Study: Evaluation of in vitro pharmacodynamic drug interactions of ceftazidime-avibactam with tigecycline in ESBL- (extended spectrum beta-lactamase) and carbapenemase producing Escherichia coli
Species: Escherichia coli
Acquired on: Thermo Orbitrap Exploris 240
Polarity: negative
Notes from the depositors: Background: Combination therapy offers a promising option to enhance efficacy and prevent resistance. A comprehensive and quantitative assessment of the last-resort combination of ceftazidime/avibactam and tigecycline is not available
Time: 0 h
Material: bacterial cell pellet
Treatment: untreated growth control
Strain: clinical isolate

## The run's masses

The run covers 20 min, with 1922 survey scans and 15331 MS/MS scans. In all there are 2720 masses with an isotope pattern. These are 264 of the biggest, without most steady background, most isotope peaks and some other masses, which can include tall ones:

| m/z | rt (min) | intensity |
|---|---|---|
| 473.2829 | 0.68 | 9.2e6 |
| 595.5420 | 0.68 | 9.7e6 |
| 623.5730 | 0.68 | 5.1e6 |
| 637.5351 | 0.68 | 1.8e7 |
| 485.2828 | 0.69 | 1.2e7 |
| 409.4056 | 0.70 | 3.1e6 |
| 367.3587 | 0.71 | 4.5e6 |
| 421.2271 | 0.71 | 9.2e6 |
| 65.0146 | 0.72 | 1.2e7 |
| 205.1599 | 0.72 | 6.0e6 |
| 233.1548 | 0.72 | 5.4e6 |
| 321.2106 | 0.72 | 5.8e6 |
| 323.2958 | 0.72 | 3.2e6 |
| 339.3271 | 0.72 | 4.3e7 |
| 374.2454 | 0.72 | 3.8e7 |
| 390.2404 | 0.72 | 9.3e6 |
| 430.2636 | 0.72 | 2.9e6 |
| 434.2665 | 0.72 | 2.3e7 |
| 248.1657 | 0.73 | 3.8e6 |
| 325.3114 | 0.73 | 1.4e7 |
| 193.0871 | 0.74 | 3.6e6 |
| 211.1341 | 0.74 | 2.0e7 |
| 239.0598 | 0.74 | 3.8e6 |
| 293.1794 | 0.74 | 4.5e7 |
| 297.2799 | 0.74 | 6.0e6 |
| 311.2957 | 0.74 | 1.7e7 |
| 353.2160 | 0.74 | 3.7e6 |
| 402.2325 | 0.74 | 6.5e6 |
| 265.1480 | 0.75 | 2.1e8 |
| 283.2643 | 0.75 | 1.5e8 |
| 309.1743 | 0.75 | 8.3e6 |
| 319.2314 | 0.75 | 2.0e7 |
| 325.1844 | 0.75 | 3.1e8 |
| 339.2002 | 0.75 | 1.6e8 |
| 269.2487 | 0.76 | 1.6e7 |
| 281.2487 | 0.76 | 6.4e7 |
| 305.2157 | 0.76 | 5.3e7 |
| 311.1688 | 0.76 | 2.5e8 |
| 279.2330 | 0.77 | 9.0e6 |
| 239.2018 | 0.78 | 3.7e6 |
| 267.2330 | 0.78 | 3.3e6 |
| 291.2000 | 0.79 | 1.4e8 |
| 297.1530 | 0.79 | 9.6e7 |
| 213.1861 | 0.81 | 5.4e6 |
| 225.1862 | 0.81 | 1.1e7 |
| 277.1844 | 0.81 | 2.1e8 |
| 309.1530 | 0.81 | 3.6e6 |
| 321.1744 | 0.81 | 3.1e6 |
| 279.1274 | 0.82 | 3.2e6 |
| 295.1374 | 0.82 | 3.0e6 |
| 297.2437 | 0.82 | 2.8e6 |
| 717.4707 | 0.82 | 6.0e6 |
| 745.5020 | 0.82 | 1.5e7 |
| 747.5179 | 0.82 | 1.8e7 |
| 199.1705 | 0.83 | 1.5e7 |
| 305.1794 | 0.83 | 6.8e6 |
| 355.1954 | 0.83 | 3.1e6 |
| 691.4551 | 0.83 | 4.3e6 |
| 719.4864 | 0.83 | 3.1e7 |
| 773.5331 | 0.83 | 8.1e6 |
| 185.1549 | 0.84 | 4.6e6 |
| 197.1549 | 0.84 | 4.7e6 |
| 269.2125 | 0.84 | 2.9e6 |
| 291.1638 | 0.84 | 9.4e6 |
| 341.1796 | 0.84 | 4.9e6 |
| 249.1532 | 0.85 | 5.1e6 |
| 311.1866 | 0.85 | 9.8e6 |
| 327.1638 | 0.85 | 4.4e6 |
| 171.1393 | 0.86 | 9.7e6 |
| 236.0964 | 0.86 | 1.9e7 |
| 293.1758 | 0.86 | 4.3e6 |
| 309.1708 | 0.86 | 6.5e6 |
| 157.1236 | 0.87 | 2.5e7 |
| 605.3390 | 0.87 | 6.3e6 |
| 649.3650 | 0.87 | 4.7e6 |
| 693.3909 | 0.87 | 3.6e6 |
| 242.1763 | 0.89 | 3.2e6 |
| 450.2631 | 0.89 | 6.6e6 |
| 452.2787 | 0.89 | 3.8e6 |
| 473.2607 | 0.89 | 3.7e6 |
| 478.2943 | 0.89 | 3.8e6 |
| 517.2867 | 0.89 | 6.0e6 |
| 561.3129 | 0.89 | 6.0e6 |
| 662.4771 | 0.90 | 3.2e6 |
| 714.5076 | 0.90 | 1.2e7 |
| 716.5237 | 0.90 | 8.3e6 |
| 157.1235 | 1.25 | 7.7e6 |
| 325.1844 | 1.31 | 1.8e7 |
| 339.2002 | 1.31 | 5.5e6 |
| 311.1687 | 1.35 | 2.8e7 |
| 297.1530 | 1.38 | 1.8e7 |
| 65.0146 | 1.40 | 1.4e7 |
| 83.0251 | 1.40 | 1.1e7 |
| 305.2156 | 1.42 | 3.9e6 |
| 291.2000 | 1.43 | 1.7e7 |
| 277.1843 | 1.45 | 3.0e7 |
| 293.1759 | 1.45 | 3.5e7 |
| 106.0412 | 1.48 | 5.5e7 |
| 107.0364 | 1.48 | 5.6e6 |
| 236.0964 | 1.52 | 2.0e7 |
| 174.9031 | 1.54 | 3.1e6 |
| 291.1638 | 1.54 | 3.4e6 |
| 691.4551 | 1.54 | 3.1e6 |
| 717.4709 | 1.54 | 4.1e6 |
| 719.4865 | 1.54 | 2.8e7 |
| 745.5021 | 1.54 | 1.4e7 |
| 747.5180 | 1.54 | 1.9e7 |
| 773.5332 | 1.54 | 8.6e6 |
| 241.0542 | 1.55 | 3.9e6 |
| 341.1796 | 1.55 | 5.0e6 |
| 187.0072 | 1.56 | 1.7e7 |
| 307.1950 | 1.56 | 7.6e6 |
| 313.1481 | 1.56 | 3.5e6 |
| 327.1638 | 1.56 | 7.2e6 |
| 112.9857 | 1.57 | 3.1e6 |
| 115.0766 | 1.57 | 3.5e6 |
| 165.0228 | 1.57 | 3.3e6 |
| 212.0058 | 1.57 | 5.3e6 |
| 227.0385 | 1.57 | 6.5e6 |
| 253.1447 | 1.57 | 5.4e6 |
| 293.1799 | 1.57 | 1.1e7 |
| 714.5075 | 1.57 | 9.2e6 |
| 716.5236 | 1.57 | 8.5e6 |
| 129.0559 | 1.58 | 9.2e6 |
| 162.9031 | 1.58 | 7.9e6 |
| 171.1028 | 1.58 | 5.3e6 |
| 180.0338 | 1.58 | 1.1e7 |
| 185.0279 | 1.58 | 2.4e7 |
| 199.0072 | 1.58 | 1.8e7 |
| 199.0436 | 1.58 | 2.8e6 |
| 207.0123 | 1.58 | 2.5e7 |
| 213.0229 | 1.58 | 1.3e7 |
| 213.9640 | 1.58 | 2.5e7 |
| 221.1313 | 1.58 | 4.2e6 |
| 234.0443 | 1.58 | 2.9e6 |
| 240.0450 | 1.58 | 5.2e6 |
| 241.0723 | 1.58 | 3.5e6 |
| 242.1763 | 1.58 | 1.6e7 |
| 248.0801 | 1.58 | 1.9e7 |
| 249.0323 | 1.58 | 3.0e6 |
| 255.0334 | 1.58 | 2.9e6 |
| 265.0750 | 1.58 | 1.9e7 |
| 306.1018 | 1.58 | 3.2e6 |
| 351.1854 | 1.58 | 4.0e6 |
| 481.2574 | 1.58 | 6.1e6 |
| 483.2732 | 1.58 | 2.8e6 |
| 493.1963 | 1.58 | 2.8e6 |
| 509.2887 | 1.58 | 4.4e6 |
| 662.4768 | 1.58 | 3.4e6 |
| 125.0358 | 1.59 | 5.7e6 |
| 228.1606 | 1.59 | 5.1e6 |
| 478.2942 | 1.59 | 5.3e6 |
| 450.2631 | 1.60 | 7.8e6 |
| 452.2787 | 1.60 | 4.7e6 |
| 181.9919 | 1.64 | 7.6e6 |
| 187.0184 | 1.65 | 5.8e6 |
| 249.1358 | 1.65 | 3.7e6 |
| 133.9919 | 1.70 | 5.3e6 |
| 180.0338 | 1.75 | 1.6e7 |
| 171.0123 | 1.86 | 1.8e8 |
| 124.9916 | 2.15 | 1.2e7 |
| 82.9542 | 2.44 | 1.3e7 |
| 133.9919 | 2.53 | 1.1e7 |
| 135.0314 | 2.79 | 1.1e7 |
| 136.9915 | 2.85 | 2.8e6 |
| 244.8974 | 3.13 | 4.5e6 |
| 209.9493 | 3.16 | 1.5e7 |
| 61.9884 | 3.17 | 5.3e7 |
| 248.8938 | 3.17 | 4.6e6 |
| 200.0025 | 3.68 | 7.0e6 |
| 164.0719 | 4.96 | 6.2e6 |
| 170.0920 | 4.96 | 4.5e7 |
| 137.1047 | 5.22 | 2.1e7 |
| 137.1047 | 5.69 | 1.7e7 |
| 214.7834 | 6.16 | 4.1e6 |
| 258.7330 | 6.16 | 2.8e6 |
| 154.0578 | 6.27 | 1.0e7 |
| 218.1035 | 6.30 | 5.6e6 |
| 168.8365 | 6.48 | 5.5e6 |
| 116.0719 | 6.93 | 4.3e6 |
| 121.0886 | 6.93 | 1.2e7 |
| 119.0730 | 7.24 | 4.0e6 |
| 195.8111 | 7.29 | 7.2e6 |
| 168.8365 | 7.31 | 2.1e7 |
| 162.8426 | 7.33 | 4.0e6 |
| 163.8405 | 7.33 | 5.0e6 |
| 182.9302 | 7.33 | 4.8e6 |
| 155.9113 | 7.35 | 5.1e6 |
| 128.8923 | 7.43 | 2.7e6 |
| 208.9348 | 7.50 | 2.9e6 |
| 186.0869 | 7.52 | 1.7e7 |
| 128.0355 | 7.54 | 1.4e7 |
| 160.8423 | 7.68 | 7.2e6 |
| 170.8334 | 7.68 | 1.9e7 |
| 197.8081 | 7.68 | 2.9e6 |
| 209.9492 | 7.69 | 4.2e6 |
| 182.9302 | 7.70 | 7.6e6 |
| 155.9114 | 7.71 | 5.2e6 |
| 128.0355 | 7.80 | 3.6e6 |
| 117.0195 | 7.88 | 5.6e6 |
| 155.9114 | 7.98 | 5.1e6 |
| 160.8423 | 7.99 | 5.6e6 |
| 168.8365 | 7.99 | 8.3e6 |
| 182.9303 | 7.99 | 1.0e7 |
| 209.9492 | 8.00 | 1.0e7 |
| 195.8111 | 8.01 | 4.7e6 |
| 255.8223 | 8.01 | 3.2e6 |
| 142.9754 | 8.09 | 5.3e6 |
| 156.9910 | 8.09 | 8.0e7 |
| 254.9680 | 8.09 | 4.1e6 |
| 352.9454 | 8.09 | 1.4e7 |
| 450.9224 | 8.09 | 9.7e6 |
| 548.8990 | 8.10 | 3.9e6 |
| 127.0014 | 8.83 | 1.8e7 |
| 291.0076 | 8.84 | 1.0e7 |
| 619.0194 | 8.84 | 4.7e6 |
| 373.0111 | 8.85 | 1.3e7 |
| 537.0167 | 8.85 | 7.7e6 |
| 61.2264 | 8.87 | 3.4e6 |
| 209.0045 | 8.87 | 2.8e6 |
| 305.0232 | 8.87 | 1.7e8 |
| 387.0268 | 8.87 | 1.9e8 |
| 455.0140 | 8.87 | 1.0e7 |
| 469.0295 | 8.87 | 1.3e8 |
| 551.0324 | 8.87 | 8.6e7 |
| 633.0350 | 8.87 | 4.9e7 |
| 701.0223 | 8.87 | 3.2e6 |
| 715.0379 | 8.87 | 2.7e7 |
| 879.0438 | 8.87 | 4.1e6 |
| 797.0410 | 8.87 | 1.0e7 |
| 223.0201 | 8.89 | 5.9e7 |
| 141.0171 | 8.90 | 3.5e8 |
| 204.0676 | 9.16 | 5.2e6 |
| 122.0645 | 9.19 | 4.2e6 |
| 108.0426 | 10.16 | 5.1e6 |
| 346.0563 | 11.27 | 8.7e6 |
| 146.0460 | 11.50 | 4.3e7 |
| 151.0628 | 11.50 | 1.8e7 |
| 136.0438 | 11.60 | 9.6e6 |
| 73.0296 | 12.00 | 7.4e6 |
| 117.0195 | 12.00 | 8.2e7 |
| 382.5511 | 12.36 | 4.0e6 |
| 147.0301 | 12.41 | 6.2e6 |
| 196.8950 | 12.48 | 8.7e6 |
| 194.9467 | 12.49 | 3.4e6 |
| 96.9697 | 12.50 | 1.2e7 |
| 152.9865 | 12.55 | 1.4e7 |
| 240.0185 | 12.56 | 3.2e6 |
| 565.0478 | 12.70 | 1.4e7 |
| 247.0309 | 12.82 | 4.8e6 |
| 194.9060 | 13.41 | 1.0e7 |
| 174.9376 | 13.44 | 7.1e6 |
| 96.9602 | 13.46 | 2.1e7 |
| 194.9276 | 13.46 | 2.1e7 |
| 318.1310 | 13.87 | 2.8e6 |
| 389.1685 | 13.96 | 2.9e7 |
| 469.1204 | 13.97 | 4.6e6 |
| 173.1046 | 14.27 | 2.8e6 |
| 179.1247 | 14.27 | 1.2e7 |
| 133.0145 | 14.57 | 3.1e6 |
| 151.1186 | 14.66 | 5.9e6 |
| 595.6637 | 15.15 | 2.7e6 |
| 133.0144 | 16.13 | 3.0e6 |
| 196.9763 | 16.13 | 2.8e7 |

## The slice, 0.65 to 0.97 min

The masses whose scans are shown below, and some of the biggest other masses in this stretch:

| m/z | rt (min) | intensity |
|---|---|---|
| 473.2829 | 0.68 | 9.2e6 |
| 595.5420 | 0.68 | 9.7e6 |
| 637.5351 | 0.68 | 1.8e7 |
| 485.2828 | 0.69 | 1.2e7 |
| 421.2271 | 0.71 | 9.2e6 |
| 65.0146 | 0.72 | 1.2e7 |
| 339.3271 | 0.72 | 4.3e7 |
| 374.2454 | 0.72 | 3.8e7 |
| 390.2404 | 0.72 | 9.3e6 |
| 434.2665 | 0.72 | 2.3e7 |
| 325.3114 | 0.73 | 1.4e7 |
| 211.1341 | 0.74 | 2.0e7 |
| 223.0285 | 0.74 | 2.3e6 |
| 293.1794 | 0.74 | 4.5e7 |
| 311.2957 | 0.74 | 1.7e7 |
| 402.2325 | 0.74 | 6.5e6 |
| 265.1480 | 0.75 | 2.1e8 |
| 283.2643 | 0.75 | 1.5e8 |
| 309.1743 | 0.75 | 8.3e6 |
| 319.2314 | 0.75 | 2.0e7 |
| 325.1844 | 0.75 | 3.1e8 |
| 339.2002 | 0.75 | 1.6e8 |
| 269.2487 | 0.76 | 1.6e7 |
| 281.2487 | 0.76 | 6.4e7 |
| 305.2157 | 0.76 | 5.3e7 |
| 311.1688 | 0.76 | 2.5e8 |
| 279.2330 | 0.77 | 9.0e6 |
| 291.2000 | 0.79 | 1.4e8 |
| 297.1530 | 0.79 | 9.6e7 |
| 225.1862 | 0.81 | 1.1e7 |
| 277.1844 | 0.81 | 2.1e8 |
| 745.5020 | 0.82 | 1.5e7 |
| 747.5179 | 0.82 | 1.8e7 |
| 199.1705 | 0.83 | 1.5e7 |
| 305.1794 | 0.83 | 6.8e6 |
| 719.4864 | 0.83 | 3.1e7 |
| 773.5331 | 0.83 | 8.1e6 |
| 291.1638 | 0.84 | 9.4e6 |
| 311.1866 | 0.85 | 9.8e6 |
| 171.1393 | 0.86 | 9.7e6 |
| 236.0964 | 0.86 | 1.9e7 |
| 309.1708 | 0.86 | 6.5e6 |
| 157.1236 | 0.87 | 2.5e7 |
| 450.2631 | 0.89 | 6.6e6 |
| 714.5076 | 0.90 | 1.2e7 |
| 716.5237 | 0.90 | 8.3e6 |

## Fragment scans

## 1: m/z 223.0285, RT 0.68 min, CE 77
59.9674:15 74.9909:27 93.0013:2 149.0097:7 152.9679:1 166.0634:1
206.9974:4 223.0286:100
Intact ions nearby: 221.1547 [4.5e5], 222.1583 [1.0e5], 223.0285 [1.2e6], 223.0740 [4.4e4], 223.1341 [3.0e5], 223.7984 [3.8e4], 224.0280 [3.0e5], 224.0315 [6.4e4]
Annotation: The ion is best explained as C7H11O6S-.
Assigned peaks: 223.0286 C7H11O6S- precursor; 206.9974 C6H7O6S- (CH4 lost); 149.0097 C4H5O6- (C3H6S lost); 93.0013 C2H5O2S-; 74.9909 C2H3OS-

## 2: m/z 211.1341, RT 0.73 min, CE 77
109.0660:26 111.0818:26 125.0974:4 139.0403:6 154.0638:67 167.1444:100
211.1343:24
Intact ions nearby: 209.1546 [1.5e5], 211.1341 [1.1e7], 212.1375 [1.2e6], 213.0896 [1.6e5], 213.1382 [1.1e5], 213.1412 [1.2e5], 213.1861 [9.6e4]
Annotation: Likely formula C12H20O3 ([M-H]-, ion C12H19O3-). Estimated probability 0.99.
Possible structures for C12H20O3 [M-H]- (probability): 2-tert-butyl-5,5-dimethyl-4-oxohex-2-enoic acid, CC(C)(C)C(=O)C=C(C(=O)O)C(C)(C)C, p=6%; 3,3-bis(2-methylpropyl)oxolane-2,5-dione, CC(C)CC1(CC(C)C)CC(=O)OC1=O, p=6%; 3,5-ditert-butyl-5-hydroxyfuran-2-one, CC(C)(C)C1=CC(O)(C(C)(C)C)OC1=O, p=6%; 3,4-ditert-butyloxolane-2,5-dione, CC(C)(C)C1C(=O)OC(=O)C1C(C)(C)C, p=3%; not listed, p=79%
Assigned peaks: 211.1343 C12H19O3- precursor; 167.1444 C11H19O- (CO2 lost); 154.0638 C8H10O3-•; 139.0403 C7H7O3- (C5H12 lost); 125.0974 C8H13O- (C4H6O2 lost); 111.0818 C7H11O-; 109.0660 C7H9O-

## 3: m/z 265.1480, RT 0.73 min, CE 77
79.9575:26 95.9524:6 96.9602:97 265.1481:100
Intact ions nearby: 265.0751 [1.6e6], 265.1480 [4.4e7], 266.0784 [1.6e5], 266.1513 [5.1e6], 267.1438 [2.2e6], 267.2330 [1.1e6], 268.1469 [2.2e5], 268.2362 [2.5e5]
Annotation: [M-H]- of C12H26O4S: Dodecyl sulfate, CCCCCCCCCCCCOS(=O)(=O)O, or an isomer much like it. Estimated probability 0.91.
Assigned peaks: 265.1481 C12H25O4S- precursor; 96.9602 HO4S-

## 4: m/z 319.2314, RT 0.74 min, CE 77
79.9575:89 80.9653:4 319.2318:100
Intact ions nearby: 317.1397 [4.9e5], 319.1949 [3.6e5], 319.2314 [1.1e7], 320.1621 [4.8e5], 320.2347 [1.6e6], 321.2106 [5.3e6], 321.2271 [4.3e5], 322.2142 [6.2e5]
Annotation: Likely formula C17H36O3S ([M-H]-, ion C17H35O3S-). Estimated probability 0.97.
Possible structures for C17H36O3S [M-H]- (probability): heptadecane-1-sulfonic acid, CCCCCCCCCCCCCCCCCS(=O)(=O)O, p=10%; not listed, p=90%
Assigned peaks: 319.2318 C17H35O3S- precursor; 80.9653 HO3S-

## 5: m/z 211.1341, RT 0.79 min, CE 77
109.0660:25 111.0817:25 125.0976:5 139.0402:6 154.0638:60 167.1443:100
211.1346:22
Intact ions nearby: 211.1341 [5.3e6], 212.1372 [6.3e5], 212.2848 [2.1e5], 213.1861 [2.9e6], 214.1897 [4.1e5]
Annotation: Likely formula C12H20O3 ([M-H]-, ion C12H19O3-). Estimated probability 0.99.
Possible structures for C12H20O3 [M-H]- (probability): 2-tert-butyl-5,5-dimethyl-4-oxohex-2-enoic acid, CC(C)(C)C(=O)C=C(C(=O)O)C(C)(C)C, p=6%; 3,3-bis(2-methylpropyl)oxolane-2,5-dione, CC(C)CC1(CC(C)C)CC(=O)OC1=O, p=6%; 3,5-ditert-butyl-5-hydroxyfuran-2-one, CC(C)(C)C1=CC(O)(C(C)(C)C)OC1=O, p=6%; 3,4-ditert-butyloxolane-2,5-dione, CC(C)(C)C1C(=O)OC(=O)C1C(C)(C)C, p=3%; not listed, p=79%
Assigned peaks: 211.1346 C12H19O3- precursor; 167.1443 C11H19O- (CO2 lost); 154.0638 C8H10O3-•; 139.0402 C7H7O3- (C5H12 lost); 125.0976 C8H13O- (C4H6O2 lost); 111.0817 C7H11O-; 109.0660 C7H9O-

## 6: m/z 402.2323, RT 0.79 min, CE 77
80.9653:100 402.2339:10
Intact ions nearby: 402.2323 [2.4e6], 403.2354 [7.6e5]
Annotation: Ion formula probably C20H36NO5S-. Estimated probability 0.74.
Assigned peaks: 402.2339 C20H36NO5S- precursor; 80.9653 HO3S-

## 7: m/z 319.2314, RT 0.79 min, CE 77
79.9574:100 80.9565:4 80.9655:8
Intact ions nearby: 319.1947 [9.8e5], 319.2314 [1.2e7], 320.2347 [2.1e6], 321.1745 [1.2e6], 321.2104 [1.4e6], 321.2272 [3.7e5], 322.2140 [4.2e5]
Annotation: Ion formula probably C17H35O3S-. Estimated probability 0.52.
Possible structures for C17H36O3S [M-H]- (probability): heptadecane-1-sulfonic acid, CCCCCCCCCCCCCCCCCS(=O)(=O)O, p=21%; not listed, p=79%
Assigned peaks: 80.9655 HO3S-

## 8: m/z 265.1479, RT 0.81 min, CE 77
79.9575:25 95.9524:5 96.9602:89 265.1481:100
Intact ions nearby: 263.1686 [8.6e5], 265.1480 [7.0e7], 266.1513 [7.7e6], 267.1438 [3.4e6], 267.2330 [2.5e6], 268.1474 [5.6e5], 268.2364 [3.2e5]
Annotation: [M-H]- of C12H26O4S: Dodecyl sulfate, CCCCCCCCCCCCOS(=O)(=O)O, or an isomer much like it. Estimated probability 0.91.
Assigned peaks: 265.1481 C12H25O4S- precursor; 96.9602 HO4S-

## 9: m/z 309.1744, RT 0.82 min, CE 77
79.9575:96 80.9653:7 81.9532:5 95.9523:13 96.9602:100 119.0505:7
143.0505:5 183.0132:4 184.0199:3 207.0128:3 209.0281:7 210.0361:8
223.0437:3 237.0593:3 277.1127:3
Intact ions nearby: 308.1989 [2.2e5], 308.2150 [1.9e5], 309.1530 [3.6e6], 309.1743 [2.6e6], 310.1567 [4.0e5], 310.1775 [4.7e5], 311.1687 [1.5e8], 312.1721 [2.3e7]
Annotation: The ion is C14H29O5S-. Estimated probability 1.00.
Assigned peaks: 119.0505 C8H7O-; 96.9602 HO4S-; 80.9653 HO3S-

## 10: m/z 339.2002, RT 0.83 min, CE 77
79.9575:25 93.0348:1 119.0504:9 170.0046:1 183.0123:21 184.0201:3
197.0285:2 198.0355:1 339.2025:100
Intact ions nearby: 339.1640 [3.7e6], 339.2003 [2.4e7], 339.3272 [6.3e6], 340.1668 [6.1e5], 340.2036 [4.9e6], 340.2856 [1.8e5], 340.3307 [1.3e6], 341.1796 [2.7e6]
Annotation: Probably not a sample metabolite as such: calcium adduct ion, CaC13H35N2O3S-. Estimated probability 0.50.

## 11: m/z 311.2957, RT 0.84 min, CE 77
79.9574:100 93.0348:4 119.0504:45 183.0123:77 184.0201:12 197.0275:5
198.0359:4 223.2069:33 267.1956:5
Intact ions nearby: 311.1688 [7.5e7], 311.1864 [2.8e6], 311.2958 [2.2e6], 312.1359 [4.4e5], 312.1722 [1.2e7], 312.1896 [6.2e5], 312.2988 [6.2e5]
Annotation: Ion formula probably C20H39O2-. The spectrum may be mixed.

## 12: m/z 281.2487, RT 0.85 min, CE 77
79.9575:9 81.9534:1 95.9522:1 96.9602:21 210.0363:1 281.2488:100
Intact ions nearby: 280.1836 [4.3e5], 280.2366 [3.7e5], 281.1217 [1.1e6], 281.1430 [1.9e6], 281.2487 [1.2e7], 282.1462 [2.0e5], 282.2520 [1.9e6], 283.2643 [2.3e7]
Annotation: The ion is C18H33O2-. May be an in-source fragment.

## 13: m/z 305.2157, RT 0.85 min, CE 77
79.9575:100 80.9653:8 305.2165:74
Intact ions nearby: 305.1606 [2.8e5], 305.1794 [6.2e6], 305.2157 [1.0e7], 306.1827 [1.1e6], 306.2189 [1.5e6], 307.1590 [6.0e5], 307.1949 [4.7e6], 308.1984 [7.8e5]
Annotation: Likely 1-Hexadecanesulfonic acid, CCCCCCCCCCCCCCCCS(=O)(=O)O or a close isomer (C16H34O3S, [M-H]-). Estimated probability 0.80.
Assigned peaks: 305.2165 C16H33O3S- precursor; 80.9653 HO3S-

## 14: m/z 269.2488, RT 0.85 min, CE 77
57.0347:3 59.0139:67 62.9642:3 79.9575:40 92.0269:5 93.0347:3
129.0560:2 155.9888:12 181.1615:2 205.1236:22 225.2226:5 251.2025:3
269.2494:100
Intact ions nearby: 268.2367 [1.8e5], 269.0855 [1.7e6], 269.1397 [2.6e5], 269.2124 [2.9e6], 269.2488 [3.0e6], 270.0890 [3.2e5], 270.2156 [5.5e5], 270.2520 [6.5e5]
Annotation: Ion formula probably C17H33O2-. The spectrum may be mixed.

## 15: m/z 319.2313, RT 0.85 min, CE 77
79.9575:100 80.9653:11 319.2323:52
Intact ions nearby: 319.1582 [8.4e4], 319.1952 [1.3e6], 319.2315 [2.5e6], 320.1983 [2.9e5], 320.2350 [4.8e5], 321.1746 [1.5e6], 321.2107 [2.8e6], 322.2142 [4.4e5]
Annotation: Likely formula C17H36O3S ([M-H]-, ion C17H35O3S-). Estimated probability 0.97.
Possible structures for C17H36O3S [M-H]- (probability): heptadecane-1-sulfonic acid, CCCCCCCCCCCCCCCCCS(=O)(=O)O, p=10%; not listed, p=90%
Assigned peaks: 319.2323 C17H35O3S- precursor; 80.9653 HO3S-

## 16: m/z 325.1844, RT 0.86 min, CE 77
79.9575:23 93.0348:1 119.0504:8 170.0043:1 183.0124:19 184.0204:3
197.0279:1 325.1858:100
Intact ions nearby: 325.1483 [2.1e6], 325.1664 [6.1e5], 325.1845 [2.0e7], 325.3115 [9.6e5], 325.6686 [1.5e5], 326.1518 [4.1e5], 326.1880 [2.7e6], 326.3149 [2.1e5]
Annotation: Likely formula C18H30O3S ([M-H]-, ion C18H29O3S-). Estimated probability 0.99.
Possible structures for C18H30O3S [M-H]- (probability): 4-dodecan-3-ylbenzenesulfonic acid, CCCCCCCCCC(CC)c1ccc(S(=O)(=O)O)cc1, p=14%; 2-dodecan-3-ylbenzenesulfonic acid, CCCCCCCCCC(CC)c1ccccc1S(=O)(=O)O, p=5%; 4-dodecan-2-ylbenzenesulfonic acid, CCCCCCCCCCC(C)c1ccc(S(=O)(=O)O)cc1, p=5%; not listed, p=76%
Assigned peaks: 325.1858 C18H29O3S- precursor; 197.0279 C9H9O3S-; 184.0204 C8H8O3S-•; 183.0124 C8H7O3S-; 119.0504 C8H7O-; 93.0348 C6H5O-

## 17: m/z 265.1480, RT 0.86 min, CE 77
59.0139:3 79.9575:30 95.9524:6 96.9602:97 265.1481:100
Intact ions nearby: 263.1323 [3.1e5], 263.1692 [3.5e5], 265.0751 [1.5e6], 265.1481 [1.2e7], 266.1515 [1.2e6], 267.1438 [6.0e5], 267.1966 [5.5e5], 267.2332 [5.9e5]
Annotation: [M-H]- of C12H26O4S: Dodecyl sulfate, CCCCCCCCCCCCOS(=O)(=O)O, or an isomer much like it. Estimated probability 0.91.
Assigned peaks: 265.1481 C12H25O4S- precursor; 96.9602 HO4S-

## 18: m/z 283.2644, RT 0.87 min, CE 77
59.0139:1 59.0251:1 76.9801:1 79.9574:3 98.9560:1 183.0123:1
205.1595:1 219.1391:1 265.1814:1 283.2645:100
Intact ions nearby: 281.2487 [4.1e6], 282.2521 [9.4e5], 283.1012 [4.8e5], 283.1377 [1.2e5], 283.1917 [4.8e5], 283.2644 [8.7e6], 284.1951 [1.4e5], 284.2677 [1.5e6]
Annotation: Likely formula C18H36O2 ([M-H]-, ion C18H35O2-).

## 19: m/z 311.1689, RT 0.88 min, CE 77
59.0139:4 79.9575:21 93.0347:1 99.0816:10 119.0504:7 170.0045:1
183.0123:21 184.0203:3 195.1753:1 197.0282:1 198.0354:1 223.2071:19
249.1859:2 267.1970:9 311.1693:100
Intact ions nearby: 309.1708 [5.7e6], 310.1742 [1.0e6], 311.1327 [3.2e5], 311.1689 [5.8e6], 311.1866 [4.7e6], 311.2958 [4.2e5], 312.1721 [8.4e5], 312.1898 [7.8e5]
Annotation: Likely formula C17H28O3S ([M-H]-, ion C17H27O3S-). Estimated probability 0.97. Class: Benzene and substituted derivatives.
Possible structures for C17H28O3S [M-H]- (probability): 4-undecan-3-ylbenzenesulfonic acid, CCCCCCCCC(CC)c1ccc(S(=O)(=O)O)cc1, p=8%; 4-undecan-2-ylbenzenesulfonic acid, CCCCCCCCCC(C)c1ccc(S(=O)(=O)O)cc1, p=8%; not listed, p=84%
Assigned peaks: 311.1693 C17H27O3S- precursor; 267.1970 C16H27O3- (CS lost); 249.1859 C16H25O2- (CH2OS lost); 223.2071 C15H27O- (C2O2S lost); 197.0282 C9H9O3S-; 195.1753 C13H23O-; 184.0203 C8H8O3S-•; 183.0123 C8H7O3S-; 119.0504 C8H7O-; 99.0816 C6H11O-; 93.0347 C6H5O-; 59.0139 C2H3O2-

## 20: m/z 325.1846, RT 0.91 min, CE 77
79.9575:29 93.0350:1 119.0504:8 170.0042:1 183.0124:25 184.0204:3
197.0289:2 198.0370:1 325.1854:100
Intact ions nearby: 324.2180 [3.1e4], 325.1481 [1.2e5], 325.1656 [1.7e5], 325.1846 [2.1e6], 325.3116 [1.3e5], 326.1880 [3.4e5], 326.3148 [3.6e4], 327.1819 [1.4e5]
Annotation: Likely formula C18H30O3S ([M-H]-, ion C18H29O3S-). Estimated probability 0.99. Class: Benzene and substituted derivatives.
Possible structures for C18H30O3S [M-H]- (probability): 4-dodecan-3-ylbenzenesulfonic acid, CCCCCCCCCC(CC)c1ccc(S(=O)(=O)O)cc1, p=14%; 2-dodecan-3-ylbenzenesulfonic acid, CCCCCCCCCC(CC)c1ccccc1S(=O)(=O)O, p=5%; 4-dodecan-2-ylbenzenesulfonic acid, CCCCCCCCCCC(C)c1ccc(S(=O)(=O)O)cc1, p=5%; not listed, p=76%
Assigned peaks: 325.1854 C18H29O3S- precursor; 197.0289 C9H9O3S-; 184.0204 C8H8O3S-•; 183.0124 C8H7O3S-; 119.0504 C8H7O-

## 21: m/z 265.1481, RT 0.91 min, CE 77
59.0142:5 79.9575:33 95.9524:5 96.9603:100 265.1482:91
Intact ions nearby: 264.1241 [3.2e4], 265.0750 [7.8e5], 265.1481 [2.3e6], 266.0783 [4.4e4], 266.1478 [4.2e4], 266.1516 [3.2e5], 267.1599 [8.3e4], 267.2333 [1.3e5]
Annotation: [M-H]- of C12H26O4S: Dodecyl sulfate, CCCCCCCCCCCCOS(=O)(=O)O, or an isomer much like it. Estimated probability 0.91. Class: Organic sulfuric acids and derivatives.
Assigned peaks: 265.1482 C12H25O4S- precursor; 96.9603 HO4S-; 59.0142 C2H3O2-

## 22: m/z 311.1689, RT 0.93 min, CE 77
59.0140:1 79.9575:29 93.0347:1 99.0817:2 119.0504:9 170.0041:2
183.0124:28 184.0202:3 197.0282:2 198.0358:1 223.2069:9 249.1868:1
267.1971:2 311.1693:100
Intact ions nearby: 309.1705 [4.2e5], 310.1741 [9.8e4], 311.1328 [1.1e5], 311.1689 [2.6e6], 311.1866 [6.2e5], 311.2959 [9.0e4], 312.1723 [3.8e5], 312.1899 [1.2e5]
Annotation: Likely formula C17H28O3S ([M-H]-, ion C17H27O3S-). Estimated probability 0.99.
Possible structures for C17H28O3S [M-H]- (probability): 4-undecan-3-ylbenzenesulfonic acid, CCCCCCCCC(CC)c1ccc(S(=O)(=O)O)cc1, p=8%; 4-undecan-2-ylbenzenesulfonic acid, CCCCCCCCCC(C)c1ccc(S(=O)(=O)O)cc1, p=8%; not listed, p=84%
Assigned peaks: 311.1693 C17H27O3S- precursor; 267.1971 C16H27O3- (CS lost); 223.2069 C15H27O- (C2O2S lost); 197.0282 C9H9O3S-; 184.0202 C8H8O3S-•; 183.0124 C8H7O3S-; 119.0504 C8H7O-; 99.0817 C6H11O-

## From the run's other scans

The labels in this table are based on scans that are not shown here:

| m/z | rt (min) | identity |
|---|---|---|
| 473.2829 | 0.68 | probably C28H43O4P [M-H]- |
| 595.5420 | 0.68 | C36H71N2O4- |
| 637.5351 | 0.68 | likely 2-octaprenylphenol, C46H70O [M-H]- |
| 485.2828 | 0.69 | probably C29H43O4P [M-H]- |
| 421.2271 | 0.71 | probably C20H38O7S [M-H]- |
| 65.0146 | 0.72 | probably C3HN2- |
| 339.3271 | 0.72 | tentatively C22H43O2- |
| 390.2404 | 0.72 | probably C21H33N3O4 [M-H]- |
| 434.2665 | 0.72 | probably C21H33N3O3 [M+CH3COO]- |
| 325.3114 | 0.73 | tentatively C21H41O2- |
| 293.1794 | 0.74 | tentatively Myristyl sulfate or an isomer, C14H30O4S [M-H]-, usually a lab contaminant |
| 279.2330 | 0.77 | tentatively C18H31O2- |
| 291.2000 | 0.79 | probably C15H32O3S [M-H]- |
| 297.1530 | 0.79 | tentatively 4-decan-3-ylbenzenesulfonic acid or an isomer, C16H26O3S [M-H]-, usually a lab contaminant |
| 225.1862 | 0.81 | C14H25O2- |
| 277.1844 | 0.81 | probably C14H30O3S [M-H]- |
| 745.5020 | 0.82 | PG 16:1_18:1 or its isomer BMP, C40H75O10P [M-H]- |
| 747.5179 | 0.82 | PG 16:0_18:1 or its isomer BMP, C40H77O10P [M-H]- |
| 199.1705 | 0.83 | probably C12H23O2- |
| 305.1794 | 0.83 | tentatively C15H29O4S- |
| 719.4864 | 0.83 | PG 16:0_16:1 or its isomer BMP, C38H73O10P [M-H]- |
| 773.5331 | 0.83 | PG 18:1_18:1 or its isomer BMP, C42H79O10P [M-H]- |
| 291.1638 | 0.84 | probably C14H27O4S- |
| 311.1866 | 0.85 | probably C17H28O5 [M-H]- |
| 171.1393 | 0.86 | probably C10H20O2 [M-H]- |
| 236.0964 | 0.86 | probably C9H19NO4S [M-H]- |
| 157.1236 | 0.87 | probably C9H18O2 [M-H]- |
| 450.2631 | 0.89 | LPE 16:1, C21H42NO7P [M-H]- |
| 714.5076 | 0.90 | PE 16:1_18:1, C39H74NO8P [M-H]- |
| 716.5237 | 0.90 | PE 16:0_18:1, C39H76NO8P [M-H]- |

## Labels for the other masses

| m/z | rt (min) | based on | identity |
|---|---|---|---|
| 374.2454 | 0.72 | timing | probably [M-H]- of the molecule that gives 434.2665 (C21H33N3O3) |
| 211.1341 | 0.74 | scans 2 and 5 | probably C12H20O3 [M-H]- |
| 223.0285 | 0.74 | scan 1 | C7H11O6S- |
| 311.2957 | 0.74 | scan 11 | tentatively C20H39O2- (the spectrum may be mixed) |
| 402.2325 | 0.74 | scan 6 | tentatively C20H36NO5S- |
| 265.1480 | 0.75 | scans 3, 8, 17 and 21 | Dodecyl sulfate or an isomer, C12H26O4S [M-H]-, usually a lab contaminant |
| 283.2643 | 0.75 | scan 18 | probably C18H36O2 [M-H]- |
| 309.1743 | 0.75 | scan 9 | C14H29O5S- |
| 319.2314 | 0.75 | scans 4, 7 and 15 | probably C17H36O3S [M-H]- |
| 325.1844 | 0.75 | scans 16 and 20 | probably C18H30O3S [M-H]- |
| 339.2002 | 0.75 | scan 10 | probably a calcium adduct ion |
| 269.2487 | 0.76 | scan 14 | tentatively C17H33O2- (the spectrum may be mixed) |
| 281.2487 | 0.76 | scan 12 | probably C18H33O2- |
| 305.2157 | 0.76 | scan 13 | likely 1-Hexadecanesulfonic acid or an isomer, C16H34O3S [M-H]-, usually a lab contaminant |
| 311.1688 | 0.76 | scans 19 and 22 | probably C17H28O3S [M-H]- |
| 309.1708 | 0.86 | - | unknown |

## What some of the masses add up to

- At 0.72 min, 2 masses probably come from one molecule, C21H33N3O3: 434.2665 [M+CH3COO]- and 374.2454 [M-H]-.